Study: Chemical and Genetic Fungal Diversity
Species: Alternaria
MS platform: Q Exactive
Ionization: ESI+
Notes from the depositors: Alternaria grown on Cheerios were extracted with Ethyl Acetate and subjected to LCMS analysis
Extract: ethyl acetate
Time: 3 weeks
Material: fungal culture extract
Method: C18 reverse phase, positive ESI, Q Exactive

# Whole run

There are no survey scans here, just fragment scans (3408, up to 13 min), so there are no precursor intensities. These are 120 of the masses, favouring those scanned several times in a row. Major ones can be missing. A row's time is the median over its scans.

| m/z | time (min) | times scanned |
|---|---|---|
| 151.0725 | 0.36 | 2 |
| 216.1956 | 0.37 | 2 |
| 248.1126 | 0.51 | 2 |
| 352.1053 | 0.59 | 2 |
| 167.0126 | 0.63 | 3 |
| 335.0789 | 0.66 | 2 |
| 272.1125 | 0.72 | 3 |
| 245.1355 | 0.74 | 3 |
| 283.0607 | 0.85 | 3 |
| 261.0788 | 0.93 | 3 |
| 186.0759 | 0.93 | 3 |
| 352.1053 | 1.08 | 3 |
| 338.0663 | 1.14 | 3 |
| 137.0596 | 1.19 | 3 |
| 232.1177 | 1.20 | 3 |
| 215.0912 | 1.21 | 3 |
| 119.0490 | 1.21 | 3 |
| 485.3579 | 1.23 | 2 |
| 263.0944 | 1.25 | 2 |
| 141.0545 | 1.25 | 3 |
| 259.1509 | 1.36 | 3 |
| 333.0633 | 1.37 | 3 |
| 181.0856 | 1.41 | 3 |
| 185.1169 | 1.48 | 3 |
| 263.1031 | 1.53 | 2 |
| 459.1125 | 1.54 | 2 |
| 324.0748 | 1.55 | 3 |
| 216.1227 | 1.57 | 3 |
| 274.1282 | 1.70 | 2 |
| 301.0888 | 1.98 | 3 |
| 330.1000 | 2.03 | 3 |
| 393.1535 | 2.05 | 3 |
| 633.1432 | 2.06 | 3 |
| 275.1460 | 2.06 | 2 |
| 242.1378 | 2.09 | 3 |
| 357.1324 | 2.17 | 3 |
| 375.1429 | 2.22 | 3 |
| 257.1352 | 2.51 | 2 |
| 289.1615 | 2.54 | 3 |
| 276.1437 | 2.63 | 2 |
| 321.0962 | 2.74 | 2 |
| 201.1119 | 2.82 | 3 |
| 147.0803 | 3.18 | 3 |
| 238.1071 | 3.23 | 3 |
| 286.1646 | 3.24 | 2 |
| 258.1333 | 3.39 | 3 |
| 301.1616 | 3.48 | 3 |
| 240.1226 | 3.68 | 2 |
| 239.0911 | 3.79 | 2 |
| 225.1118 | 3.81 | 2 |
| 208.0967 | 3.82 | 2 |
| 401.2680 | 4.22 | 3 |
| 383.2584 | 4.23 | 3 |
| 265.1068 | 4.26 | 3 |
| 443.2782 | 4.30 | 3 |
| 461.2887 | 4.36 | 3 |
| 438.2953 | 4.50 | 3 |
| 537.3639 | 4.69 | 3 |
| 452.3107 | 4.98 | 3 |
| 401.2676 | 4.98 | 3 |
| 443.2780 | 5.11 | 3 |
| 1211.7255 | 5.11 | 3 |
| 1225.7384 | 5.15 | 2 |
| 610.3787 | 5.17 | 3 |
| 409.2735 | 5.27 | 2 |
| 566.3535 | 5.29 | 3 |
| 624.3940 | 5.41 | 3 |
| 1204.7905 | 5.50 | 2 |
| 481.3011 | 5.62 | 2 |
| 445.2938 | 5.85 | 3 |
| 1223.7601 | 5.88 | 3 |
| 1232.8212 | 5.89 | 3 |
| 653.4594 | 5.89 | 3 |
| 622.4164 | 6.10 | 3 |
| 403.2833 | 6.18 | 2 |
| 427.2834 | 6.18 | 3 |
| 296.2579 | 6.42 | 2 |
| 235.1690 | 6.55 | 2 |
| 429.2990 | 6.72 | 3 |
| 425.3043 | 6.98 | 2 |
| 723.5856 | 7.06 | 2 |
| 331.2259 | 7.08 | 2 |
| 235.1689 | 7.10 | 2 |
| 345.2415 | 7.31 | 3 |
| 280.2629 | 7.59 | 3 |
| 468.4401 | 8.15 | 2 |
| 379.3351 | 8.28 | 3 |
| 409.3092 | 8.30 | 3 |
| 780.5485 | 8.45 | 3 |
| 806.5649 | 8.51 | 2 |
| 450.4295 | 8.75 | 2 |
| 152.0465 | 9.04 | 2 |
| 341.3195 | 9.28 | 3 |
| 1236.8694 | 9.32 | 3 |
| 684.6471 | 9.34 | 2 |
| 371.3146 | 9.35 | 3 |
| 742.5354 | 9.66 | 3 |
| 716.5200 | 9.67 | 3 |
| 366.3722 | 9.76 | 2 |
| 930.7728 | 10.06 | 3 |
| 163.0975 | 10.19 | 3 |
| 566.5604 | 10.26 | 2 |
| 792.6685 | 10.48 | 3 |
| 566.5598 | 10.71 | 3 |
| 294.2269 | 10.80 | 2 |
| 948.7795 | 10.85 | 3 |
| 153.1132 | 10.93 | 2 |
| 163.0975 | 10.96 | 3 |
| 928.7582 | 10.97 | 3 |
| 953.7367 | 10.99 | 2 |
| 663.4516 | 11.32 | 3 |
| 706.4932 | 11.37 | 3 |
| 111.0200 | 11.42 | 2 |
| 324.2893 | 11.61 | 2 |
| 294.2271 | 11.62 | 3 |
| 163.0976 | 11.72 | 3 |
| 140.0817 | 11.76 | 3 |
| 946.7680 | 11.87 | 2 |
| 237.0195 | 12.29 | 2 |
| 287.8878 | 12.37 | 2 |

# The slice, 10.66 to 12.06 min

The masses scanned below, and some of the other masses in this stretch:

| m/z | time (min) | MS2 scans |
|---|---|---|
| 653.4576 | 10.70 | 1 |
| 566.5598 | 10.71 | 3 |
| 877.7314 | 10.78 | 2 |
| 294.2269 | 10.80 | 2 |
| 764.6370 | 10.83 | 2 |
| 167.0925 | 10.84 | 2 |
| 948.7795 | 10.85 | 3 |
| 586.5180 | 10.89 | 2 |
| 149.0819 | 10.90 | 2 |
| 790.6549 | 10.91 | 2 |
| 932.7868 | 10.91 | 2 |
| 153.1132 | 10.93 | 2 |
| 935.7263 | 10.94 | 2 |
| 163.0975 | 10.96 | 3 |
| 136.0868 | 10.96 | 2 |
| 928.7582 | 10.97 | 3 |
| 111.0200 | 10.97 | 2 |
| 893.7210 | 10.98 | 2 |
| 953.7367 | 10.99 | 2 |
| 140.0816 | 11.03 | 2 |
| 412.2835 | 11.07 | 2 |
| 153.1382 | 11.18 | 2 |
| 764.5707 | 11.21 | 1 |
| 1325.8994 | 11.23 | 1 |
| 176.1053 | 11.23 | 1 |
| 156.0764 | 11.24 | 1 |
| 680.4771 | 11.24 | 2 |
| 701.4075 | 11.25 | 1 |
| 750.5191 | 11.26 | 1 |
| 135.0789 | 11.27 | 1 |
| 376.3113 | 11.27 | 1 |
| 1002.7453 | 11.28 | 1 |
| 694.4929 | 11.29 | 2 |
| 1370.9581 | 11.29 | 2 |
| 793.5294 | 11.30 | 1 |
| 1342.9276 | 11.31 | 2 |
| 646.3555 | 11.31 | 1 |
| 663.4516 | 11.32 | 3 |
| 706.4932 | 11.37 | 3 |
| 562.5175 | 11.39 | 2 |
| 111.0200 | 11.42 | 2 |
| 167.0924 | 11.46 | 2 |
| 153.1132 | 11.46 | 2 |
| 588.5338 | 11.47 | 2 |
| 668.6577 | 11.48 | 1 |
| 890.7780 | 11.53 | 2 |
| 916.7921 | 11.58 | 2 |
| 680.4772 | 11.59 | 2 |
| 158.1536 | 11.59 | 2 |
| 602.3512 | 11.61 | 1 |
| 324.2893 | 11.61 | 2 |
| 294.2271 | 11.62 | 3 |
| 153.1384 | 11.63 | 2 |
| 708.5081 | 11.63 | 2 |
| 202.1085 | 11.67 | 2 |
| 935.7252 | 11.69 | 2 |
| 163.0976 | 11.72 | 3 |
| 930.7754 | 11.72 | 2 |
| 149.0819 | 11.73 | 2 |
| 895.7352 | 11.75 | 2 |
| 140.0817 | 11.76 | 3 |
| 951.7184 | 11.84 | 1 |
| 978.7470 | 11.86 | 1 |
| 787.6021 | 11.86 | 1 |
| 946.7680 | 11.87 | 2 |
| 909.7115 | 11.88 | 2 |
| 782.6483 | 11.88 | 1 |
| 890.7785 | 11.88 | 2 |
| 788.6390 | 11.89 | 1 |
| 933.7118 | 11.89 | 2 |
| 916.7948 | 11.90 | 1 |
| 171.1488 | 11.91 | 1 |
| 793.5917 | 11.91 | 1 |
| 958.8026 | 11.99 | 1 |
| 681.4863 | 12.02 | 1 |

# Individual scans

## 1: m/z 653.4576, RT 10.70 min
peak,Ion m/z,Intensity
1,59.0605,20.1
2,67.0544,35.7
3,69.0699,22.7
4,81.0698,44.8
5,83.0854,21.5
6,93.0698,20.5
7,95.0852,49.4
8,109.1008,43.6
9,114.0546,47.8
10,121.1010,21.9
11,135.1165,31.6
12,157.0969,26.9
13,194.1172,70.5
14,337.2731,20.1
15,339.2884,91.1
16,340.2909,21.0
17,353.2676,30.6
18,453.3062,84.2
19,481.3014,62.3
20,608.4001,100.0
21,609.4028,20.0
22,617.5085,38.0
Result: Precursor loses C2H7N to 608.4001. Low-mass fragments fit 157.0969 C7H13N2O2+, 135.1165 C10H15+, 121.1010 C9H13+, 114.0546 C5H8NO2+, 109.1008 C8H13+, 95.0852 C7H11+, 93.0698 C7H9+, 83.0854 C6H11+, 81.0698 C6H9+, 69.0699 C5H9+, 67.0544 C5H7+, 59.0605 C2H7N2+. Tentative formulas, best first: C33H61N6O7+ 0.17; C32H65N2O11+ 0.14.

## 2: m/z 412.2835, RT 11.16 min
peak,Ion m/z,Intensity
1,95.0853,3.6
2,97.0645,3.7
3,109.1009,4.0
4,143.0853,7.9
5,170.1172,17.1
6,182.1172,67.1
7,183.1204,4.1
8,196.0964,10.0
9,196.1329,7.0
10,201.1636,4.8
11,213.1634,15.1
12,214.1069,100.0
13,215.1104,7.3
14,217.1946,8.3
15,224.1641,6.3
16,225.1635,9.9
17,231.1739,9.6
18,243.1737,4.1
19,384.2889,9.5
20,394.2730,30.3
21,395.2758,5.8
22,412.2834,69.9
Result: Composition C26H38NO3+; not identified further. Estimated probability 0.99. Likely class: Prenol lipids.
Annotated peaks:
- 109.1009 C8H13+
- 143.0853 C11H11+
- 170.1172 C9H16NO2+
- 182.1172 C10H16NO2+
- 196.0964 C10H14NO3+
- 196.1329 C11H18NO2+
- 201.1636 C15H21+
- 213.1634 C16H21+ (C10H17NO3 lost)
- 217.1946 C16H25+ (C10H13NO3 lost)
- 224.1641 C13H22NO2+ (C13H16O lost)
- 225.1635 C17H21+ (C9H17NO3 lost)
- 231.1739 C16H23O+ (C10H15NO2 lost)
- 243.1737 C17H23O+ (C9H15NO2 lost)
- 384.2889 C25H38NO2+ (CO lost)
- 394.2730 C26H36NO2+ (H2O lost)
- 412.2834 C26H38NO3+ precursor

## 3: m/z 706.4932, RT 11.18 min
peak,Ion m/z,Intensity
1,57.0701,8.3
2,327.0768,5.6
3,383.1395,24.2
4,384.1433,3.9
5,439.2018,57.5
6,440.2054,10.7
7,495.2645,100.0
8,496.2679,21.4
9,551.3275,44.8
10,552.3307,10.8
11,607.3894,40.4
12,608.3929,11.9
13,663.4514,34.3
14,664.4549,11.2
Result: Low-mass fragments fit 57.0701 C4H9+. Tentative formulas, best first: C46H64N3O3+ 0.33.

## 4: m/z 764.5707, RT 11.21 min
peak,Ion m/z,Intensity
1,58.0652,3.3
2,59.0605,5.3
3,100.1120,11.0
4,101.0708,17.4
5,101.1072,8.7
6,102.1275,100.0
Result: Low-mass fragments fit 102.1275 C6H16N+, 101.1072 C5H13N2+, 101.0708 C4H9N2O+, 100.1120 C6H14N+, 59.0605 C2H7N2+.

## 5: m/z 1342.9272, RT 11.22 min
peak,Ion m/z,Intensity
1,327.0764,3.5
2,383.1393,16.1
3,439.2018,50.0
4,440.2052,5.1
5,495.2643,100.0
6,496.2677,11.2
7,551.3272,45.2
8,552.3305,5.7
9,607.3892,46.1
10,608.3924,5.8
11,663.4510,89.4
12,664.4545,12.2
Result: Best ion formula, uncertain: C84H130NO8P2+. Another ion of the same compound would help confirm this. Some main peaks are unassigned, so the spectrum may be mixed.

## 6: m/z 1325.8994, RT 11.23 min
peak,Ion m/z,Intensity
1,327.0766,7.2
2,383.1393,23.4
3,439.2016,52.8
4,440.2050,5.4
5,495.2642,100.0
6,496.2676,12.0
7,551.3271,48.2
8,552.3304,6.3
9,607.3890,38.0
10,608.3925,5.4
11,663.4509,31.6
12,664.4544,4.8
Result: Likely Tris(2,4-di-tert-butylphenyl)phosphate, CC(C)(C)c1ccc(OP(=O)(Oc2ccc(C(C)(C)C)cc2C(C)(C)C)Oc2ccc(C(C)(C)C)cc2C(C)(C)C)c(C(C)(C)C)c1 (C42H63O4P, [2M+H]+). Estimated probability 0.75. Likely class: Organic phosphoric acids and derivatives. Another ion of the same compound would help confirm this.
Annotated peaks:
- 327.0766 C18H16O4P+
- 383.1393 C22H24O4P+

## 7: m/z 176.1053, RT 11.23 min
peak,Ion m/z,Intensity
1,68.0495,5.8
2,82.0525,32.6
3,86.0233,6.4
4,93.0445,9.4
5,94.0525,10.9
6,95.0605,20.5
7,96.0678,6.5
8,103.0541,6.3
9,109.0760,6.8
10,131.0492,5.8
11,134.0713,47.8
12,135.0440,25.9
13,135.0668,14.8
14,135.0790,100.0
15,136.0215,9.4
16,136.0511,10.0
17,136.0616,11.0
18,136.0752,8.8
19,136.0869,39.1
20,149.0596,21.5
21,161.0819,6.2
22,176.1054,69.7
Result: Low-mass fragments fit 161.0819 C8H9N4+, 136.0869 C7H10N3+, 136.0752 C8H10NO+, 134.0713 C7H8N3+, 109.0760 C6H9N2+, 103.0541 C8H7+, 68.0495 C4H6N+.

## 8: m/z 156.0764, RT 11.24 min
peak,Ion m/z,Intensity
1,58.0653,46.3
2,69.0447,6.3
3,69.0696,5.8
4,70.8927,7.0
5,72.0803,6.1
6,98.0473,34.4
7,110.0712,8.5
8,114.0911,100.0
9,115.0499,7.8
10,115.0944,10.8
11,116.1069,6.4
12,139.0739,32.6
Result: Composition C6H10N3O2+; not identified further. A better scan would help confirm this. Estimated probability 0.95.
Annotated peaks:
- 58.0653 C3H8N+ (C3H2N2O2 lost)
- 69.0447 C3H5N2+ (C3H5NO2 lost)
- 69.0696 C5H9+ (CHN3O2 lost)
- 72.0803 C4H10N+ (C2N2O2 lost)
- 110.0712 C5H8N3+ (CH2O2 lost)
- 115.0499 C4H7N2O2+ (C2H3N lost)
- 139.0739 C6H9N3O+•

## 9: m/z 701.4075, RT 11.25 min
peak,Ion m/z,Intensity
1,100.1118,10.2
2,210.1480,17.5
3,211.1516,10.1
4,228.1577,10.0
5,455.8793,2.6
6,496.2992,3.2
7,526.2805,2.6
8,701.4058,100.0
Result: Comes out with scan 6, and together they fit one molecule, C42H63O4P, as [2M+H]+ there and [M+K]+ here. So this ion is probably C42H63KO4P+.

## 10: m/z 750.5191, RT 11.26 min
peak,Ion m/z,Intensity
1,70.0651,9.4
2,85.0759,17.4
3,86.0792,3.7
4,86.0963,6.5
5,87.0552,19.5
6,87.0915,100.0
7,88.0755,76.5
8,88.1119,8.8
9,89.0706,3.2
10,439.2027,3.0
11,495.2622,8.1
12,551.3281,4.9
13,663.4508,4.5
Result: Low-mass fragments fit 88.1119 C5H14N+, 88.0755 C4H10NO+, 87.0915 C4H11N2+, 87.0552 C3H7N2O+, 86.0963 C5H12N+, 85.0759 C4H9N2+, 70.0651 C4H8N+. Tentative formulas, best first: C48H68N3O4+ 0.21.

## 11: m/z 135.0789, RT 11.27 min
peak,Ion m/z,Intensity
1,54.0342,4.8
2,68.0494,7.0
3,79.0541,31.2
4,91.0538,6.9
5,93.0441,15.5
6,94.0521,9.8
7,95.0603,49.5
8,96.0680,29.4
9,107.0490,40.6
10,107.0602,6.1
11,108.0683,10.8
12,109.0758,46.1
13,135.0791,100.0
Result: Precursor loses HCN to 108.0683. Low-mass fragments fit 107.0602 C6H7N2+, 107.0490 C7H7O+, 95.0603 C5H7N2+, 93.0441 C5H5N2+, 91.0538 C7H7+, 79.0541 C6H7+, 68.0494 C4H6N+.

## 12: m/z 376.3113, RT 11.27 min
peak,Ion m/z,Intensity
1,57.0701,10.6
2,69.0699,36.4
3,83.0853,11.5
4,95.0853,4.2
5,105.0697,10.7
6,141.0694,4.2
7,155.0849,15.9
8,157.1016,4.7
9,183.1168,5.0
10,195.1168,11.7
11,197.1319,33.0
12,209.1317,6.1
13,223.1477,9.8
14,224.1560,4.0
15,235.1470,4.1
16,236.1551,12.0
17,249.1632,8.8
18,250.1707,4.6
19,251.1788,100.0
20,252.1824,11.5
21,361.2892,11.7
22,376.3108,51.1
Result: Low-mass fragments fit 155.0849 C12H11+, 105.0697 C8H9+, 83.0853 C6H11+, 69.0699 C5H9+, 57.0701 C4H9+.

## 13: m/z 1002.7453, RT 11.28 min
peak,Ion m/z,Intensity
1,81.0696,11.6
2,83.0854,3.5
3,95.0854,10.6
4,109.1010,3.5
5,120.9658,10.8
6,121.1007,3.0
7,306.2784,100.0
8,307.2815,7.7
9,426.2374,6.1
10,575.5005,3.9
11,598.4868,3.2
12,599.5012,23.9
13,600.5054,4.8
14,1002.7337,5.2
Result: Low-mass fragments fit 95.0854 C7H11+, 81.0696 C6H9+.

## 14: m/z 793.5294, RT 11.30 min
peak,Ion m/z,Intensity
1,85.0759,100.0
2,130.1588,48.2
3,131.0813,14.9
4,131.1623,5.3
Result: Low-mass fragments fit 131.0813 C5H11N2O2+, 130.1588 C8H20N+, 85.0759 C4H9N2+.

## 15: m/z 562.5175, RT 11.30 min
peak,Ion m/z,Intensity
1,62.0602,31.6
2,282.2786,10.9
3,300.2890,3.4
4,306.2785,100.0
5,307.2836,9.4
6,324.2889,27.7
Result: Likely formula C36H67NO3 ([M+H]+, ion C36H68NO3+). Estimated probability 0.78. Likely class: Fatty Acyls.
Chance of each structure for C36H67NO3 [M+H]+:
- 0.15 CCCCCC=CCC=CCCCCCCCC(=O)NCCOC(=O)CCCCCCCCCCCCCCC (in silico)
- 0.07 N-hexadecanoyl-N-(2-hydroxyethyl)octadeca-9,12-dienamide, CCCCCC=CCC=CCCCCCCCC(=O)N(CCO)C(=O)CCCCCCCCCCCCCCC
- 0.06 2-(hexadecanoylamino)ethyl (9Z,12Z)-octadeca-9,12-dienoate, CCCCCC=CCC=CCCCCCCCC(=O)OCCNC(=O)CCCCCCCCCCCCCCC
- 0.72 none of these
Annotated peaks:
- 62.0602 C2H8NO+
- 282.2786 C18H36NO+
- 306.2785 C20H36NO+
- 324.2889 C20H38NO2+

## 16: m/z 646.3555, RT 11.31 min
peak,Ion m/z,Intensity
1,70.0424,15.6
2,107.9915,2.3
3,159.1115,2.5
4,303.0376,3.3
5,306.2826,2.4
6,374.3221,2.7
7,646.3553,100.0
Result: Best ion formula, uncertain: C31H53KN5O7+. Another ion of the same compound would help confirm this.

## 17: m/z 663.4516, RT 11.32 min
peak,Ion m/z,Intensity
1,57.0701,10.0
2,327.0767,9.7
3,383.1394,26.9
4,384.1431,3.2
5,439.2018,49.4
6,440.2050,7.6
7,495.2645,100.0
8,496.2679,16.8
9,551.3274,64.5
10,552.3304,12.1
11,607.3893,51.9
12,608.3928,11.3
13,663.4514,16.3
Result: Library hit: Tris(2,4-di-tert-butylphenyl)phosphate; C42H63O4P; [M+H]+; c1c(C(C)(C)C)ccc(OP(=O)(Oc2ccc(C(C)(C)C)cc2C(C)(C)C)Oc2ccc(C(C)(C)C)cc2C(C)(C)C)c1C(C)(C)C. A positional isomer or stereoisomer could give the same spectrum. Compound class: Organic phosphoric acids and derivatives.
Annotated peaks:
- 327.0767 C18H16O4P+
- 383.1394 C22H24O4P+
- 439.2018 C26H32O4P+
- 495.2645 C30H40O4P+ (C12H24 lost)
- 551.3274 C34H48O4P+ (C8H16 lost)
- 607.3893 C38H56O4P+ (C4H8 lost)
- 663.4514 C42H64O4P+ precursor

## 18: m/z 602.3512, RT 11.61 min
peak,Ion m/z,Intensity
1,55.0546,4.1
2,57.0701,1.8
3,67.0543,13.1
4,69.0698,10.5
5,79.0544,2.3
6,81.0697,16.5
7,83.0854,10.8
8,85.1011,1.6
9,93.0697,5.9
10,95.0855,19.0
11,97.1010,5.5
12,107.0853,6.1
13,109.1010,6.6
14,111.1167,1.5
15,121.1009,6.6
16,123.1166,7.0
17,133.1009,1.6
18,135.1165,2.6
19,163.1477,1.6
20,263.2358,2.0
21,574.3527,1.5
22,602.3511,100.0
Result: Likely destruxin B2, CC(C)CC1OC(=O)CCNC(=O)C(C)N(C)C(=O)C(C(C)C)N(C)C(=O)C(C(C)C)NC(=O)C2CCCN2C1=O or a close isomer (C29H49N5O7, [M+Na]+). Estimated probability 0.89. Likely class: Peptidomimetics. Another ion of the same compound would help confirm this.
Annotated peaks:
- 55.0546 C4H7+
- 57.0701 C4H9+
- 67.0543 C5H7+
- 69.0698 C5H9+
- 79.0544 C6H7+
- 81.0697 C6H9+
- 83.0854 C6H11+
- 85.1011 C6H13+
- 93.0697 C7H9+
- 95.0855 C7H11+
- 97.1010 C7H13+
- 107.0853 C8H11+
- 109.1010 C8H13+
- 111.1167 C8H15+
- 121.1009 C9H13+
- 123.1166 C9H15+
- 133.1009 C10H13+
- 135.1165 C10H15+
- 163.1477 C12H19+
- 263.2358 C18H31O+
- 602.3511 C29H49N5NaO7+ precursor

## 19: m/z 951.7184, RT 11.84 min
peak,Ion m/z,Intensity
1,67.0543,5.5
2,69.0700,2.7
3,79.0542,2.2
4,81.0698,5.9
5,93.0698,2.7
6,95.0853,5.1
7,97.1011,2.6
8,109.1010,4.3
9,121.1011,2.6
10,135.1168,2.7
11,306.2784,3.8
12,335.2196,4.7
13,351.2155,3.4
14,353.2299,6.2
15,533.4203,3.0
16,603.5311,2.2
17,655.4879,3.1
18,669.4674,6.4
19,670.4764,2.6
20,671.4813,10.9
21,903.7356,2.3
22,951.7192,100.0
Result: Low-mass fragments fit 135.1168 C10H15+, 121.1011 C9H13+, 109.1010 C8H13+, 97.1011 C7H13+, 95.0853 C7H11+, 93.0698 C7H9+, 81.0698 C6H9+, 79.0542 C6H7+, 69.0700 C5H9+, 67.0543 C5H7+.

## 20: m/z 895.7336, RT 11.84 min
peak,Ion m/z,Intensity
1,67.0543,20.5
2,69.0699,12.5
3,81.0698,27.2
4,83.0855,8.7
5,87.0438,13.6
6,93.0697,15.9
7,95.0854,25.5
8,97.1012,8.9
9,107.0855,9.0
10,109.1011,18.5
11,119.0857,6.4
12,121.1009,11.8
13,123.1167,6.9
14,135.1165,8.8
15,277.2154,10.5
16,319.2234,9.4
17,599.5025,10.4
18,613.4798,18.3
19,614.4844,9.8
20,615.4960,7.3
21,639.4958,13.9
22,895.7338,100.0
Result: Best ion formula, uncertain: C55H100NaO7+.
Annotated peaks:
- 67.0543 C5H7+
- 69.0699 C5H9+
- 81.0698 C6H9+
- 83.0855 C6H11+
- 87.0438 C4H7O2+
- 93.0697 C7H9+
- 95.0854 C7H11+
- 97.1012 C7H13+
- 107.0855 C8H11+
- 109.1011 C8H13+
- 119.0857 C9H11+
- 121.1009 C9H13+
- 123.1167 C9H15+
- 135.1165 C10H15+
- 277.2154 C18H29O2+
- 319.2234 C18H32NaO3+
- 599.5025 C39H67O4+
- 639.4958 C39H68NaO5+
- 895.7338 C55H100NaO7+ precursor

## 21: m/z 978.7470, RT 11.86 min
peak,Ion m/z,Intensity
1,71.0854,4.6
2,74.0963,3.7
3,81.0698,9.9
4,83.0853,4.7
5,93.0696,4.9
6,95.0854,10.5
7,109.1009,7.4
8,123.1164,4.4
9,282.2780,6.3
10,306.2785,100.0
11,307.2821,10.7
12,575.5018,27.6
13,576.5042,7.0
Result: Low-mass fragments fit 109.1009 C8H13+, 95.0854 C7H11+, 81.0698 C6H9+.

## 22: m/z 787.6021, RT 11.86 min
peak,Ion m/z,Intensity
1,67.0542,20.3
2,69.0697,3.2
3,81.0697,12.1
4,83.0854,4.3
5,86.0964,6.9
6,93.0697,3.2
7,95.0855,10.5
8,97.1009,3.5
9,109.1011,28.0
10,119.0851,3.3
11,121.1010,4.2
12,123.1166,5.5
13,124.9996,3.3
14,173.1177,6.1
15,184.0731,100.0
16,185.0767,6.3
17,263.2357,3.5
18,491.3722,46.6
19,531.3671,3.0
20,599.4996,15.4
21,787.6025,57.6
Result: Low-mass fragments fit 123.1166 C9H15+, 109.1011 C8H13+, 95.0855 C7H11+, 86.0964 C5H12N+, 81.0697 C6H9+, 67.0542 C5H7+.

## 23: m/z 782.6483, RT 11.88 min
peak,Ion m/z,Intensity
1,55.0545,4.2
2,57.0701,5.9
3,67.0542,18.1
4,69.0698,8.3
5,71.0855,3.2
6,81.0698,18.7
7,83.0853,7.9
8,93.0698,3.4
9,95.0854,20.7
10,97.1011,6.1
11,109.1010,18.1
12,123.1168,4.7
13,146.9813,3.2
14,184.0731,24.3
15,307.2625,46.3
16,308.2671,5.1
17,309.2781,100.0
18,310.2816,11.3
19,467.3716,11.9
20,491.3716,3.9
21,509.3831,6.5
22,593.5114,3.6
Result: Best ion formula, uncertain: C46H88NO8+.
Annotated peaks:
- 55.0545 C4H7+
- 57.0701 C4H9+
- 67.0542 C5H7+
- 69.0698 C5H9+
- 81.0698 C6H9+
- 83.0853 C6H11+
- 95.0854 C7H11+
- 97.1011 C7H13+
- 109.1010 C8H13+
- 123.1168 C9H15+
- 307.2625 C20H35O2+
- 309.2781 C20H37O2+
- 467.3716 C28H51O5+
- 509.3831 C30H53O6+

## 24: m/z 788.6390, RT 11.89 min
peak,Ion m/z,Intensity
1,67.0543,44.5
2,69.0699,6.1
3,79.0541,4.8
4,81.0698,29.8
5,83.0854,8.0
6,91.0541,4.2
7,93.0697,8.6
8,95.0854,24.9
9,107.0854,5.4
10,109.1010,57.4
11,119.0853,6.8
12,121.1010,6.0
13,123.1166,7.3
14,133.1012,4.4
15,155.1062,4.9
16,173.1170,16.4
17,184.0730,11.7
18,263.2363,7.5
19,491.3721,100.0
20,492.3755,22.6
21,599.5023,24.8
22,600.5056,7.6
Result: Likely formula C48H82O7 ([M+NH4]+, ion C48H86NO7+). Estimated probability 0.93. Likely class: Glycerolipids.
Annotated peaks:
- 67.0543 C5H7+
- 69.0699 C5H9+
- 79.0541 C6H7+
- 81.0698 C6H9+
- 83.0854 C6H11+
- 91.0541 C7H7+
- 93.0697 C7H9+
- 95.0854 C7H11+
- 107.0854 C8H11+
- 109.1010 C8H13+
- 119.0853 C9H11+
- 121.1010 C9H13+
- 123.1166 C9H15+
- 133.1012 C10H13+
- 155.1062 C9H15O2+
- 173.1170 C9H17O3+
- 263.2363 C18H31O+
- 491.3721 C30H51O5+
- 599.5023 C39H67O4+ (C9H19NO3 lost)

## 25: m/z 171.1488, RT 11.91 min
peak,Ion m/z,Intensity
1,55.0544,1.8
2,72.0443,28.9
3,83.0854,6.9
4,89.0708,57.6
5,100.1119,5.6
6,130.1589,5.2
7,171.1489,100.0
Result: Tentatively 3-Cyclohexyl-1,1-dimethylurea, CN(C)C(=O)NC1CCCCC1 (C9H18N2O, [M+H]+). Estimated probability 0.53.
Chance of each structure for C9H18N2O [M+H]+:
- 0.53 3-Cyclohexyl-1,1-dimethylurea, CN(C)C(=O)NC1CCCCC1
- 0.47 none of these
Annotated peaks:
- 72.0443 C3H6NO+ (C6H13N lost)
- 83.0854 C6H11+ (C3H8N2O lost)
- 89.0708 C3H9N2O+ (C6H10 lost)
- 100.1119 C6H14N+ (C3H5NO lost)
- 171.1489 C9H19N2O+ precursor

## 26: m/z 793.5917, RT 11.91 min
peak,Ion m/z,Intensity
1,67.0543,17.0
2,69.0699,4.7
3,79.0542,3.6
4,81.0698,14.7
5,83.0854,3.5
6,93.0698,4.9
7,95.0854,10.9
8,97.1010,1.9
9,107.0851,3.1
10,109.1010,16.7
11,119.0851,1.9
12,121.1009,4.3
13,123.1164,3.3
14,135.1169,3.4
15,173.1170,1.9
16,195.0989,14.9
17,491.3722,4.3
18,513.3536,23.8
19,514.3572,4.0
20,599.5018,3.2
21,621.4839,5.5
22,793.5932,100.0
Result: Appears at about the same time as scan 24, and together they fit one molecule, C48H82O7, as [M+NH4]+ there and [M+Na]+ here. So this ion is probably C48H82NaO7+.
Annotated peaks:
- 67.0543 C5H7+
- 69.0699 C5H9+
- 79.0542 C6H7+
- 81.0698 C6H9+
- 83.0854 C6H11+
- 93.0698 C7H9+
- 95.0854 C7H11+
- 97.1010 C7H13+
- 107.0851 C8H11+
- 109.1010 C8H13+
- 119.0851 C9H11+
- 121.1009 C9H13+
- 123.1164 C9H15+
- 135.1169 C10H15+
- 173.1170 C9H17O3+
- 195.0989 C9H16NaO3+
- 491.3722 C30H51O5+
- 513.3536 C30H50NaO5+
- 621.4839 C39H66NaO4+ (C9H16O3 lost)
- 793.5932 C48H82NaO7+ precursor

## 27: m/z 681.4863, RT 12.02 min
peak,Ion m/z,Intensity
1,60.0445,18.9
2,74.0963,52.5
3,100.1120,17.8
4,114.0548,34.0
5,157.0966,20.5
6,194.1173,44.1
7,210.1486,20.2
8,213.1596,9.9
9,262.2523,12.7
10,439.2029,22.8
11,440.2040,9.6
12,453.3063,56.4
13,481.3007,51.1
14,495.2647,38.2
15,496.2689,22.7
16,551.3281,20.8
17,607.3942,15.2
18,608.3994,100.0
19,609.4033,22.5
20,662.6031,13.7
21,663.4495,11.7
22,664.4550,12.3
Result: Best ion formula, uncertain: C35H65N6O7+. Estimated probability 0.54.
Annotated peaks:
- 60.0445 C2H6NO+
- 74.0963 C4H12N+
- 100.1120 C6H14N+
- 114.0548 C5H8NO2+
- 157.0966 C7H13N2O2+
- 194.1173 C11H16NO2+
- 210.1486 C12H20NO2+
- 213.1596 C11H21N2O2+
- 262.2523 C18H32N+
- 453.3063 C23H41N4O5+
- 481.3007 C24H41N4O6+
- 607.3942 C31H53N5O7+•
- 608.3994 C31H54N5O7+ (C4H11N lost)

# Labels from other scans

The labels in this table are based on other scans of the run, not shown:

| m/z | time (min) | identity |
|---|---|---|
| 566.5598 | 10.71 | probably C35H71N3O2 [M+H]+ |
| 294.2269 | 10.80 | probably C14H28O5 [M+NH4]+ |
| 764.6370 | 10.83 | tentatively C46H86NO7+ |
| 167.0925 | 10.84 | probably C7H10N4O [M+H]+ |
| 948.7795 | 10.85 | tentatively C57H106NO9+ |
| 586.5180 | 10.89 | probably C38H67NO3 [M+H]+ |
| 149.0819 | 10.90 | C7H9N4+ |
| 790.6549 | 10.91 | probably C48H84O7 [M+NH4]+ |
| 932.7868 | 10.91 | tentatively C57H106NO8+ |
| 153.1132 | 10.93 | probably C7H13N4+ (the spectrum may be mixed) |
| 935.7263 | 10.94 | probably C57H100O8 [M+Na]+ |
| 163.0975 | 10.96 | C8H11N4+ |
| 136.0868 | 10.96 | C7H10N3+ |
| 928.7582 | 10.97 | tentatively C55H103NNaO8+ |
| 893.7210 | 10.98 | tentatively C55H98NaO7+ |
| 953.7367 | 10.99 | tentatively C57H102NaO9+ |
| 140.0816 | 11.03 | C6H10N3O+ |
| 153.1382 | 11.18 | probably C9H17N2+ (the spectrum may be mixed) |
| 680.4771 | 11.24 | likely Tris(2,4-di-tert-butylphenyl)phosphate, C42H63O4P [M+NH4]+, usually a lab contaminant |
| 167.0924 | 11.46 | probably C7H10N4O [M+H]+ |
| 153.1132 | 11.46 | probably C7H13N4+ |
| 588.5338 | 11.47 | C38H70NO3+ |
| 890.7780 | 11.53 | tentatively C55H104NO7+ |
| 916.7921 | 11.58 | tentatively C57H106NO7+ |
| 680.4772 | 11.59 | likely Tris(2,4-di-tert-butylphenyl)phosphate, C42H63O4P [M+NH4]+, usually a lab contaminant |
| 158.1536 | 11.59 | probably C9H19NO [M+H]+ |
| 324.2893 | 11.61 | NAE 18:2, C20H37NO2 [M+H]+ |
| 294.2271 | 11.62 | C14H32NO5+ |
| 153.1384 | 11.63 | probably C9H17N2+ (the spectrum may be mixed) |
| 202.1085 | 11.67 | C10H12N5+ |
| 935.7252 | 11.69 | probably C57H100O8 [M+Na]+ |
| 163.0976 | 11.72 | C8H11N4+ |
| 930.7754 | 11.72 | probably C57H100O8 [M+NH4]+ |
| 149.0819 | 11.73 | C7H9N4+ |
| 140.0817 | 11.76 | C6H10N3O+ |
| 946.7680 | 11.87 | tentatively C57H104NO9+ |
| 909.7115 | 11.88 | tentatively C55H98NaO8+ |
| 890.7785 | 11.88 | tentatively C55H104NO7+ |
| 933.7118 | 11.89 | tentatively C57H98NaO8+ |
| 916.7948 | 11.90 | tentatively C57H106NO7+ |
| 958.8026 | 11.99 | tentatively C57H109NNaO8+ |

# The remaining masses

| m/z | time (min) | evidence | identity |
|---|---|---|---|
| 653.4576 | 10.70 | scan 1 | unassigned |
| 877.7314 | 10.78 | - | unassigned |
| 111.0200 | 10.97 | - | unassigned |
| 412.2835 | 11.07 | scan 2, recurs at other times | C26H38NO3+ (perhaps background, or a peak's tail) |
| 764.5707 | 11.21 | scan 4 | unassigned |
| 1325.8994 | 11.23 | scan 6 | likely Tris(2,4-di-tert-butylphenyl)phosphate, C42H63O4P [2M+H]+, usually a lab contaminant |
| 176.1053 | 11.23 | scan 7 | unassigned |
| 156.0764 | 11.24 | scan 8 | probably C6H10N3O2+ |
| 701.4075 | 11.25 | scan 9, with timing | probably [M+K]+ of the molecule that gives 663.4516 (putatively Tris(2,4-di-tert-butylphenyl)phosphate), usually a lab contaminant |
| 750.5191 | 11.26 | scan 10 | unassigned |
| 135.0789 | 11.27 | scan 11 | unassigned |
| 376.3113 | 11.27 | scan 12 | unassigned |
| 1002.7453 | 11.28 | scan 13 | unassigned |
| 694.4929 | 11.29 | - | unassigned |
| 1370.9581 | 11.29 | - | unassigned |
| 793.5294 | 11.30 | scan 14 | unassigned |
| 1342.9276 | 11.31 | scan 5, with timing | probably [2M+NH4]+ of the molecule that gives 663.4516 (putatively Tris(2,4-di-tert-butylphenyl)phosphate), usually a lab contaminant |
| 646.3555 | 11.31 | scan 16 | tentatively C31H53KN5O7+ |
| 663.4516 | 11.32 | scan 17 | putatively Tris(2,4-di-tert-butylphenyl)phosphate, C42H63O4P [M+H]+, usually a lab contaminant |
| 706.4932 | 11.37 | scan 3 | unassigned |
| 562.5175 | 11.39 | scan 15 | probably C36H67NO3 [M+H]+ |
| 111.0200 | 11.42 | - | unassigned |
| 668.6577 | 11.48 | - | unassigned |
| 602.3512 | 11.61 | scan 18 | likely destruxin B2 or an isomer, C29H49N5O7 [M+Na]+ |
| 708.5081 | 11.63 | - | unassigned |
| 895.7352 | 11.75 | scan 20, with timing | tentatively C55H100NaO7+, though it may just be [M+H-H2O]+ of the molecule that gives 930.7754 (C57H100O8) |
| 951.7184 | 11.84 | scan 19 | unassigned |
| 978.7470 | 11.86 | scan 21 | unassigned |
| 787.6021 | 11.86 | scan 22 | unassigned |
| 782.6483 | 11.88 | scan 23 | tentatively C46H88NO8+ |
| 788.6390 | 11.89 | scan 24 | probably C48H82O7 [M+NH4]+ |
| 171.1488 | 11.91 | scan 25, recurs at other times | tentatively 3-Cyclohexyl-1,1-dimethylurea, C9H18N2O [M+H]+ (perhaps background, or a peak's tail) |
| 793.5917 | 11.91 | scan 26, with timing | probably [M+Na]+ of the molecule that gives 788.6390 (C48H82O7) |
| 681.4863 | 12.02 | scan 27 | tentatively C35H65N6O7+ |

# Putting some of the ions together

- At 11.32 min, 3 masses probably come from one molecule, putatively Tris(2,4-di-tert-butylphenyl)phosphate (C42H63O4P), usually a lab contaminant: 663.4516 [M+H]+, 701.4075 [M+K]+ and 1342.9276 [2M+NH4]+.
- At 11.89 min, 2 masses probably come from one molecule, C48H82O7: 788.6390 [M+NH4]+ and 793.5917 [M+Na]+.